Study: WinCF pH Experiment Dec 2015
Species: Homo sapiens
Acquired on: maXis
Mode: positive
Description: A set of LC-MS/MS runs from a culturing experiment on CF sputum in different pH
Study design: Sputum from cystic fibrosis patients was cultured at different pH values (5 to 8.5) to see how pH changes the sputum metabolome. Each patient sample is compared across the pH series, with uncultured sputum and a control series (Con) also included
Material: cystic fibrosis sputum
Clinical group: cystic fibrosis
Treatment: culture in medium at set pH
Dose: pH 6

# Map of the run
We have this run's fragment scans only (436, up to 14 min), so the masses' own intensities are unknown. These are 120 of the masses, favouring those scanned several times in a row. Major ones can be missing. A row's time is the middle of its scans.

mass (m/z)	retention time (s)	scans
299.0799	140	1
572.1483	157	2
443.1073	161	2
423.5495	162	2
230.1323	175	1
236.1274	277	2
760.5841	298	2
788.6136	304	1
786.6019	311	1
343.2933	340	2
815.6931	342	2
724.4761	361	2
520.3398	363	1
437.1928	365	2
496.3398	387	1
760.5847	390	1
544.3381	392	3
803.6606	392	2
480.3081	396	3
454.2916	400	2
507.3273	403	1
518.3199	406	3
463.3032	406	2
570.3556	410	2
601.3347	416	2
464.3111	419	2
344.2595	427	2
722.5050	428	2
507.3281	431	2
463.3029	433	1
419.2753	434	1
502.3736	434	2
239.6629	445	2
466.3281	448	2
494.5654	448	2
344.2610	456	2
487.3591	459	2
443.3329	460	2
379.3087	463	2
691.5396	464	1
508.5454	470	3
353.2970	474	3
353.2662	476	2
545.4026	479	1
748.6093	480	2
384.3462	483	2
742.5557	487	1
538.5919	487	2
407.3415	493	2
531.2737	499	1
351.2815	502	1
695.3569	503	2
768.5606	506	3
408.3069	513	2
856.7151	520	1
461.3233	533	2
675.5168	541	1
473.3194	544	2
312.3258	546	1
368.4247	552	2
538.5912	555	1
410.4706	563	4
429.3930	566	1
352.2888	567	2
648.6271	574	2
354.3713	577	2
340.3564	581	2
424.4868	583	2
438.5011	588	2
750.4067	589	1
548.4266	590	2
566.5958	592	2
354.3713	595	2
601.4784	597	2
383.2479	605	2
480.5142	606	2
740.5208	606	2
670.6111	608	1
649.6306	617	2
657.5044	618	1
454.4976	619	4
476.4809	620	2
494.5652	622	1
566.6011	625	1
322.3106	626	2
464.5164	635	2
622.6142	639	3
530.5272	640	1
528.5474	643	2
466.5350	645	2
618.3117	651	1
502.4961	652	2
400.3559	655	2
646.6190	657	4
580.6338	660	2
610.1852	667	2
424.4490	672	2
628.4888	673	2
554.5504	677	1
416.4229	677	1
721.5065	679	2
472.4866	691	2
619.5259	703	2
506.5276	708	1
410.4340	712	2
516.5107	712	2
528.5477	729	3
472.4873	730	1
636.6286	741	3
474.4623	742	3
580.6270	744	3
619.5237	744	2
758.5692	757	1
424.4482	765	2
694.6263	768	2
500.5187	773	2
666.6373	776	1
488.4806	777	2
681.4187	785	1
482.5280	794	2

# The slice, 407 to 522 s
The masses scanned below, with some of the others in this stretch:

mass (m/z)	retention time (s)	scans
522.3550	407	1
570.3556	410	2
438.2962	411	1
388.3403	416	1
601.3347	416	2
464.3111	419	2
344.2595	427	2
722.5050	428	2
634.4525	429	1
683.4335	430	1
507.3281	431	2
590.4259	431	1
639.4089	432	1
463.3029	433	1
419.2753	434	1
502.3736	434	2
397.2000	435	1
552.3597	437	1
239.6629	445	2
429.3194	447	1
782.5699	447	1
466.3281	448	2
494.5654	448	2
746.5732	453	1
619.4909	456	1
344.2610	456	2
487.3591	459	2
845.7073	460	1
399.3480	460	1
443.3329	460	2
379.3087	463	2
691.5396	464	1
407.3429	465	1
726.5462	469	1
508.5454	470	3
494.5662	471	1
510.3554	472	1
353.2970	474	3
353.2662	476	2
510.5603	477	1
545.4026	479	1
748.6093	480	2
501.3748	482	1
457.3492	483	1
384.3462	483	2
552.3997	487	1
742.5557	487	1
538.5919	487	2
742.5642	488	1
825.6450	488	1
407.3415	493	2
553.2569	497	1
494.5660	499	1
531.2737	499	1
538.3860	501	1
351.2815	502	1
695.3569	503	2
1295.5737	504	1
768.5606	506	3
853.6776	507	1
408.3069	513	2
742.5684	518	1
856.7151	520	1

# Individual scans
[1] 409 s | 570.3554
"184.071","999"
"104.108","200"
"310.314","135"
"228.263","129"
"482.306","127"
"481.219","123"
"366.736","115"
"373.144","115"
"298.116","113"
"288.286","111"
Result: Lipid: LPC 22:5 (C30H52NO7P, [M+H]+). The chain is known only by its carbons and double bonds.

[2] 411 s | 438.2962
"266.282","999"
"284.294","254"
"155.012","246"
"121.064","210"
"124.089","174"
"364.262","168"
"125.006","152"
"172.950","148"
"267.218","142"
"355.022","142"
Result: Composition C21H45NO6P+; not identified further. This scan alone may not settle the call.

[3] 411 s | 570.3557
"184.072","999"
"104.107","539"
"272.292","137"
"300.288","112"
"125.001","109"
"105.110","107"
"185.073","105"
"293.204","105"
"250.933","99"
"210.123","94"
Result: Ion formula probably C30H53NO7P+. This scan alone may not settle the call. Confidence 0.73.

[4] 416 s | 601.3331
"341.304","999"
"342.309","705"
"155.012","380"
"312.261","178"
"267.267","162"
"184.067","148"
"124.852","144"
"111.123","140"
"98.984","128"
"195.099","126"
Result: Assigned product ions: 341.304 C21H41O3+, 267.267 C18H35O+. Tentatively the lipid LPI 18:0 (C27H53O12P, [M+H]+).

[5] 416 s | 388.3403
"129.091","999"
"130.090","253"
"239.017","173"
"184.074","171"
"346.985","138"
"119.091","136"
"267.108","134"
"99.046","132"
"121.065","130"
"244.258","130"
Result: Ion formula probably C22H46NO4+. This scan alone may not settle the call. Some main peaks are unassigned, so the spectrum may be mixed.

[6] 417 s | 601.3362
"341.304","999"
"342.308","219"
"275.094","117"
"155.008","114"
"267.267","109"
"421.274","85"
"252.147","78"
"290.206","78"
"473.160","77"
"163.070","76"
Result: No confident formula. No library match.

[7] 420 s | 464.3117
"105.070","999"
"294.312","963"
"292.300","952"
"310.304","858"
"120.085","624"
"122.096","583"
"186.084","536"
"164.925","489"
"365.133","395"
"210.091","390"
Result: Ion formula probably C23H47NO6P+. This scan alone may not settle the call.

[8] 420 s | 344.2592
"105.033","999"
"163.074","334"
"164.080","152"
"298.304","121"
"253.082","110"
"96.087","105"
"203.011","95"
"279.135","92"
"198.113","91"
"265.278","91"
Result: No confident formula. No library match.

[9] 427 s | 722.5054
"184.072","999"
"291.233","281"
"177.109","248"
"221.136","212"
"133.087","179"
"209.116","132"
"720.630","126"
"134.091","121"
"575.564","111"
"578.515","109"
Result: Peaks explained: 578.515 C36H68NO4+, 209.116 C12H17O3+. Ion formula probably C41H73NO7P+. Confidence 0.58.

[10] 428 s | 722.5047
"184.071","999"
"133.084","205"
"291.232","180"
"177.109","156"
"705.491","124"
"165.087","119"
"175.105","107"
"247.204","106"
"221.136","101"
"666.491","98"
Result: Ion formula probably C41H73NO7P+. This scan alone may not settle the call. Confidence 0.69.

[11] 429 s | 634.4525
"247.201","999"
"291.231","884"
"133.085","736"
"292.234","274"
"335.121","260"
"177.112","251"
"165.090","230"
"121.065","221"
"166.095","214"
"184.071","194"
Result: Fragments: 291.231 C19H31O2+, 177.112 C8H17O4+, 133.085 C6H13O3+. Ion formula probably C33H64NO10+. Confidence 0.69.

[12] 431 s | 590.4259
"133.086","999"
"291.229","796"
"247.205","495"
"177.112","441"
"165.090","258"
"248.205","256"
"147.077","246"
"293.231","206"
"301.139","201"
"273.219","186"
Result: Assigned product ions: 291.229 C19H31O2+, 273.219 C19H29O+, 247.205 C17H27O+, 165.090 C10H13O2+. [M+NH4]+ of C31H56O9; best candidate, uncertain: CCCCCCCCCc1ccc(OCCOCCOCCOCCOCCOCCOCCOCCO)cc1. Confidence 0.68.
Candidates for C31H56O9 [M+NH4]+, with the chance of each: CCCCCCCCCc1ccc(OCCOCCOCCOCCOCCOCCOCCOCCO)cc1 (0.68) | not listed (0.32)

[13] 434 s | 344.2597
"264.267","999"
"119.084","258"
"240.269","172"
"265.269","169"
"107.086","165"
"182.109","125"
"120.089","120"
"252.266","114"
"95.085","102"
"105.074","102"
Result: Small ions: 95.085 C7H11+. Tentative formulas, best first: C19H38NO2S+, score 0.20. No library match.

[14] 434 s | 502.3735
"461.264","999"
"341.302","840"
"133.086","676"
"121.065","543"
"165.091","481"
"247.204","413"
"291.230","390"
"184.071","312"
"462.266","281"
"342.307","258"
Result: Small ions: 133.086 C6H13O3+, 121.065 C8H9O+. Commonly read as 133.086 (polyethylene glycol unit), though other structures fit. No confident formula. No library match.

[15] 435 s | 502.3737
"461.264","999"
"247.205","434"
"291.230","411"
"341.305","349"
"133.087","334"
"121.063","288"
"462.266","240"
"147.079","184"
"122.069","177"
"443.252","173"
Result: Ion formula probably C27H52NO7+. This scan alone may not settle the call. Some main peaks are unassigned, so the spectrum may be mixed.

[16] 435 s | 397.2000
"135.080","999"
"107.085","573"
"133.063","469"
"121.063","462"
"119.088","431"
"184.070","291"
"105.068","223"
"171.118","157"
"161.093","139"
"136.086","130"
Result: Fragment formulas: 171.118 C10H16FO+, 135.080 C9H11O+, 133.063 C9H9O+, 121.063 C8H9O+, 105.068 C8H9+. C21H30FO6+; most likely C21H29FO6 as [M+H]+. No structure assigned. Confidence 0.76. Class: Steroids and steroid derivatives.
Candidates for C21H29FO6 [M+H]+, with the chance of each: CC12CCC(=O)C=C1CCC1C3CC(O)C(O)(C(=O)CO)C3(C)CC(O)C12F (0.49) | C#CCCC1(C)C(=O)CCC2C3CC(O)C(O)(C(=O)CO)C3(C)CC(O)C21F (0.03) | not listed (0.48)

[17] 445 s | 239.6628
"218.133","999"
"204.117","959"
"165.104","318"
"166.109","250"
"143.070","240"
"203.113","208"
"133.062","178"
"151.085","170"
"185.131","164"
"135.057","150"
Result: No confident formula. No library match.

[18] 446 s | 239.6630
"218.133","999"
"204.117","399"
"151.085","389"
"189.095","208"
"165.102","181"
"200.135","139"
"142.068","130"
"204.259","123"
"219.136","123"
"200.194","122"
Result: No confident formula. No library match.

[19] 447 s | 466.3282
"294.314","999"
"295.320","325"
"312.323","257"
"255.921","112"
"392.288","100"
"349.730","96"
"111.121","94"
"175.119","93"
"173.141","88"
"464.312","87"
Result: Peaks explained: 312.323 C20H42NO+, 294.314 C20H40N+. Ion formula probably C23H49NO6P+. Confidence 0.85.

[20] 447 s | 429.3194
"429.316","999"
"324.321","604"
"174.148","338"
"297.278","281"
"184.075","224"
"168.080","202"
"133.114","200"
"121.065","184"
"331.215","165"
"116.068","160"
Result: Precursor loses C5H8O4 to 297.278. Small ions: 121.065 C8H9O+. No confident formula. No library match.

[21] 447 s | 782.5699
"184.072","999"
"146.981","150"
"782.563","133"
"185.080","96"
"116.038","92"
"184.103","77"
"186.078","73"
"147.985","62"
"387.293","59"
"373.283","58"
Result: Fragments: 373.283 C21H42O3P+, 185.080 C9H13O4+. Ion formula probably C44H81NO8P+. Confidence 0.63. Class: Glycerophospholipids.

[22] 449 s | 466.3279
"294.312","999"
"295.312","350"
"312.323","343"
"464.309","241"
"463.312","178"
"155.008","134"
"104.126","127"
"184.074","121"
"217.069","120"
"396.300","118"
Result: Fragment formulas: 312.323 C20H42NO+, 294.312 C20H40N+. Ion formula probably C23H49NO6P+.

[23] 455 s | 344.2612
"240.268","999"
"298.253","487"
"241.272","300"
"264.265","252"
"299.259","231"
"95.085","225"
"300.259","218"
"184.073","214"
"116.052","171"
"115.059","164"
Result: Small ions: 95.085 C7H11+. No confident formula. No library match.

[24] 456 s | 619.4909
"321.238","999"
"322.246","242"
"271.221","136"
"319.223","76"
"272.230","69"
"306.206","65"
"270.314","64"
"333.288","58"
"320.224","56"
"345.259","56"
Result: Ion formula probably C36H68NaO6+. This scan alone may not settle the call. Confidence 0.54.

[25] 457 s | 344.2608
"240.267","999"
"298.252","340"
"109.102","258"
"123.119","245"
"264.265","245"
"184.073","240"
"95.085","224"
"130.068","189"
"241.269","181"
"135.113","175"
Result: Small ions: 109.102 C8H13+, 95.085 C7H11+. No confident formula. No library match.

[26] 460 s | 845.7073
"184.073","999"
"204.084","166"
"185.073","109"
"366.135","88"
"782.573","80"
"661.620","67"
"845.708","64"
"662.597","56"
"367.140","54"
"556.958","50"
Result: Probably SM 43:1;O3, C48H97N2O7P, as [M+H]+. Confidence 0.75.

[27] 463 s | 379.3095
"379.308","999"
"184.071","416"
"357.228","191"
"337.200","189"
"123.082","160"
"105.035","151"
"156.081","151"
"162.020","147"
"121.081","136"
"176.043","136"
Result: Small ions: 156.081 C11H10N+. No confident formula. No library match.

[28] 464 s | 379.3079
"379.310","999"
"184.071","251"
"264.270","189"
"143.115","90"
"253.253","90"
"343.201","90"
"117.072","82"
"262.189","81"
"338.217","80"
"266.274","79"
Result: No confident formula. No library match.

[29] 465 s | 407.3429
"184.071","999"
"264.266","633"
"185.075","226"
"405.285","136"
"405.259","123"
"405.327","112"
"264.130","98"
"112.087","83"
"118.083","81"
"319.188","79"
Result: No confident formula. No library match.

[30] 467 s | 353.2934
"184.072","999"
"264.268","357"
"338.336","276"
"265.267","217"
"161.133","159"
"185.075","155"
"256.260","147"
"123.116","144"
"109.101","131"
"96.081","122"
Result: Small ions: 161.133 C12H17+, 123.116 C9H15+, 109.101 C8H13+, 96.081 C6H10N+. No confident formula. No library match.

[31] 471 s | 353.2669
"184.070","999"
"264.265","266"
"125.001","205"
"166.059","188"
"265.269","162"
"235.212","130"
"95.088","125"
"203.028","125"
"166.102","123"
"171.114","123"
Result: No confident formula. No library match.

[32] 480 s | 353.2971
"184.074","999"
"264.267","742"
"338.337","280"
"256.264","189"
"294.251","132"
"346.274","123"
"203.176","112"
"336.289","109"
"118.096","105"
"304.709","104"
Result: Small ions: 118.096 C4H12N3O+. No confident formula. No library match.

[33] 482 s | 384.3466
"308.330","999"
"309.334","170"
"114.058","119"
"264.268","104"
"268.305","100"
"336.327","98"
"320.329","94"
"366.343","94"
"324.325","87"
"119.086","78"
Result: Fragments: 336.327 C22H42NO+, 320.329 C22H42N+, 308.330 C21H42N+, 264.268 C18H34N+. Ion formula probably C23H46NO3+. Confidence 0.60.

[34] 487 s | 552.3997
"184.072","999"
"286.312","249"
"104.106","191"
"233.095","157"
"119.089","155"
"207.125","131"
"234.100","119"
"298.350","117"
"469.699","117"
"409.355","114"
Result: Lipid: LPC 20:0 (C28H58NO7P, [M+H]+).

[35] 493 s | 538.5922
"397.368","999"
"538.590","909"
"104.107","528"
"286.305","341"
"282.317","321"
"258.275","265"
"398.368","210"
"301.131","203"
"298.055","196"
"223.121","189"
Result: Ion formula probably C36H76NO+. This scan alone may not settle the call. Some main peaks are unassigned, so the spectrum may be mixed.

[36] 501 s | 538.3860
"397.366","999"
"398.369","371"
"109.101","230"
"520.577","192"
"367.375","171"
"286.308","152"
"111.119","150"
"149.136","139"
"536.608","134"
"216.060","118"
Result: Fragments: 397.366 C25H49O3+, 109.101 C8H13+. Lipid: LPE 22:0 (C27H56NO7P, [M+H]+).

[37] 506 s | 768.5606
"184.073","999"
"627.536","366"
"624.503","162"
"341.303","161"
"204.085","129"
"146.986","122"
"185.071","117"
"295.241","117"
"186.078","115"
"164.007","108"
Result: No confident formula. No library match.

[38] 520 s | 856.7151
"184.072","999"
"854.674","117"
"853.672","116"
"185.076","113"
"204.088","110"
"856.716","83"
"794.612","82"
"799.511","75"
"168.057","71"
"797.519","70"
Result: Level 3: PC O-42:2 | C50H98NO7P | [M+H]+.

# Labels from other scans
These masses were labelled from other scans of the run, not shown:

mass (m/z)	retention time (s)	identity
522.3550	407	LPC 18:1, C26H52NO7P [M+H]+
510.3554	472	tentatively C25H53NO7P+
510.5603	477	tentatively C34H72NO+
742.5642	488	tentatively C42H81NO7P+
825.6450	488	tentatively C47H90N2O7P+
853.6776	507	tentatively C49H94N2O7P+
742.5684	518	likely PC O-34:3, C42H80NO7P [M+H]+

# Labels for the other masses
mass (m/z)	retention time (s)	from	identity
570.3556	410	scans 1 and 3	LPC 22:5, C30H52NO7P [M+H]+
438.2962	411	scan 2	probably C21H45NO6P+
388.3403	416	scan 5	tentatively C22H46NO4+ (the spectrum may be mixed)
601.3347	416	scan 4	tentatively LPI 18:0, C27H53O12P [M+H]+
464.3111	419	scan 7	tentatively C23H47NO6P+
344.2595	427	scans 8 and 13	unknown
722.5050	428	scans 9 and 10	tentatively C41H73NO7P+
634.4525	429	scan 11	tentatively C33H64NO10+
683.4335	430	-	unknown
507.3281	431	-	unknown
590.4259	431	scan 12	tentatively CCCCCCCCCc1ccc(OCCOCCOCCOCCOCCOCCOCCOCCO)cc1, C31H56O9 [M+NH4]+, usually a lab contaminant
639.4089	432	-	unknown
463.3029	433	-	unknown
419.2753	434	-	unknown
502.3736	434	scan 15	tentatively C27H52NO7+ (the spectrum may be mixed)
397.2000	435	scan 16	probably C21H29FO6 [M+H]+
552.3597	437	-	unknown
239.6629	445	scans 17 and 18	unknown
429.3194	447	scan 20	unknown
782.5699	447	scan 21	tentatively C44H81NO8P+
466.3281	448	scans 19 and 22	tentatively C23H49NO6P+
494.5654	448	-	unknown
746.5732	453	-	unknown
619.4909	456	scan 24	tentatively C36H68NaO6+
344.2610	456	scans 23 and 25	unknown
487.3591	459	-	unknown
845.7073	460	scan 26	likely SM 43:1;O3, C48H97N2O7P [M+H]+
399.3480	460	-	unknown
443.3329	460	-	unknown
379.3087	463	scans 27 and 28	unknown
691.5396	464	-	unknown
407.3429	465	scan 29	unknown
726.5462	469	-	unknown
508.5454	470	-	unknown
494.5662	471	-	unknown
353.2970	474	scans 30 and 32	unknown
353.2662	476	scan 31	unknown
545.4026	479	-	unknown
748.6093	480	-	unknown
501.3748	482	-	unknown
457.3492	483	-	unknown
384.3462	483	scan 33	tentatively C23H46NO3+
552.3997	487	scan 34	LPC 20:0, C28H58NO7P [M+H]+
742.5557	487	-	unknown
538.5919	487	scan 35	tentatively C36H76NO+ (the spectrum may be mixed)
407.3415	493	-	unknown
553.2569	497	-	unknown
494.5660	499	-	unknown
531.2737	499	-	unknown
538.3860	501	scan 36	LPE 22:0, C27H56NO7P [M+H]+
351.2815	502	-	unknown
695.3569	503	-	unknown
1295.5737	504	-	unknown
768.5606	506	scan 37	unknown
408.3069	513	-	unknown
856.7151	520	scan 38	PC O-42:2, C50H98NO7P [M+H]+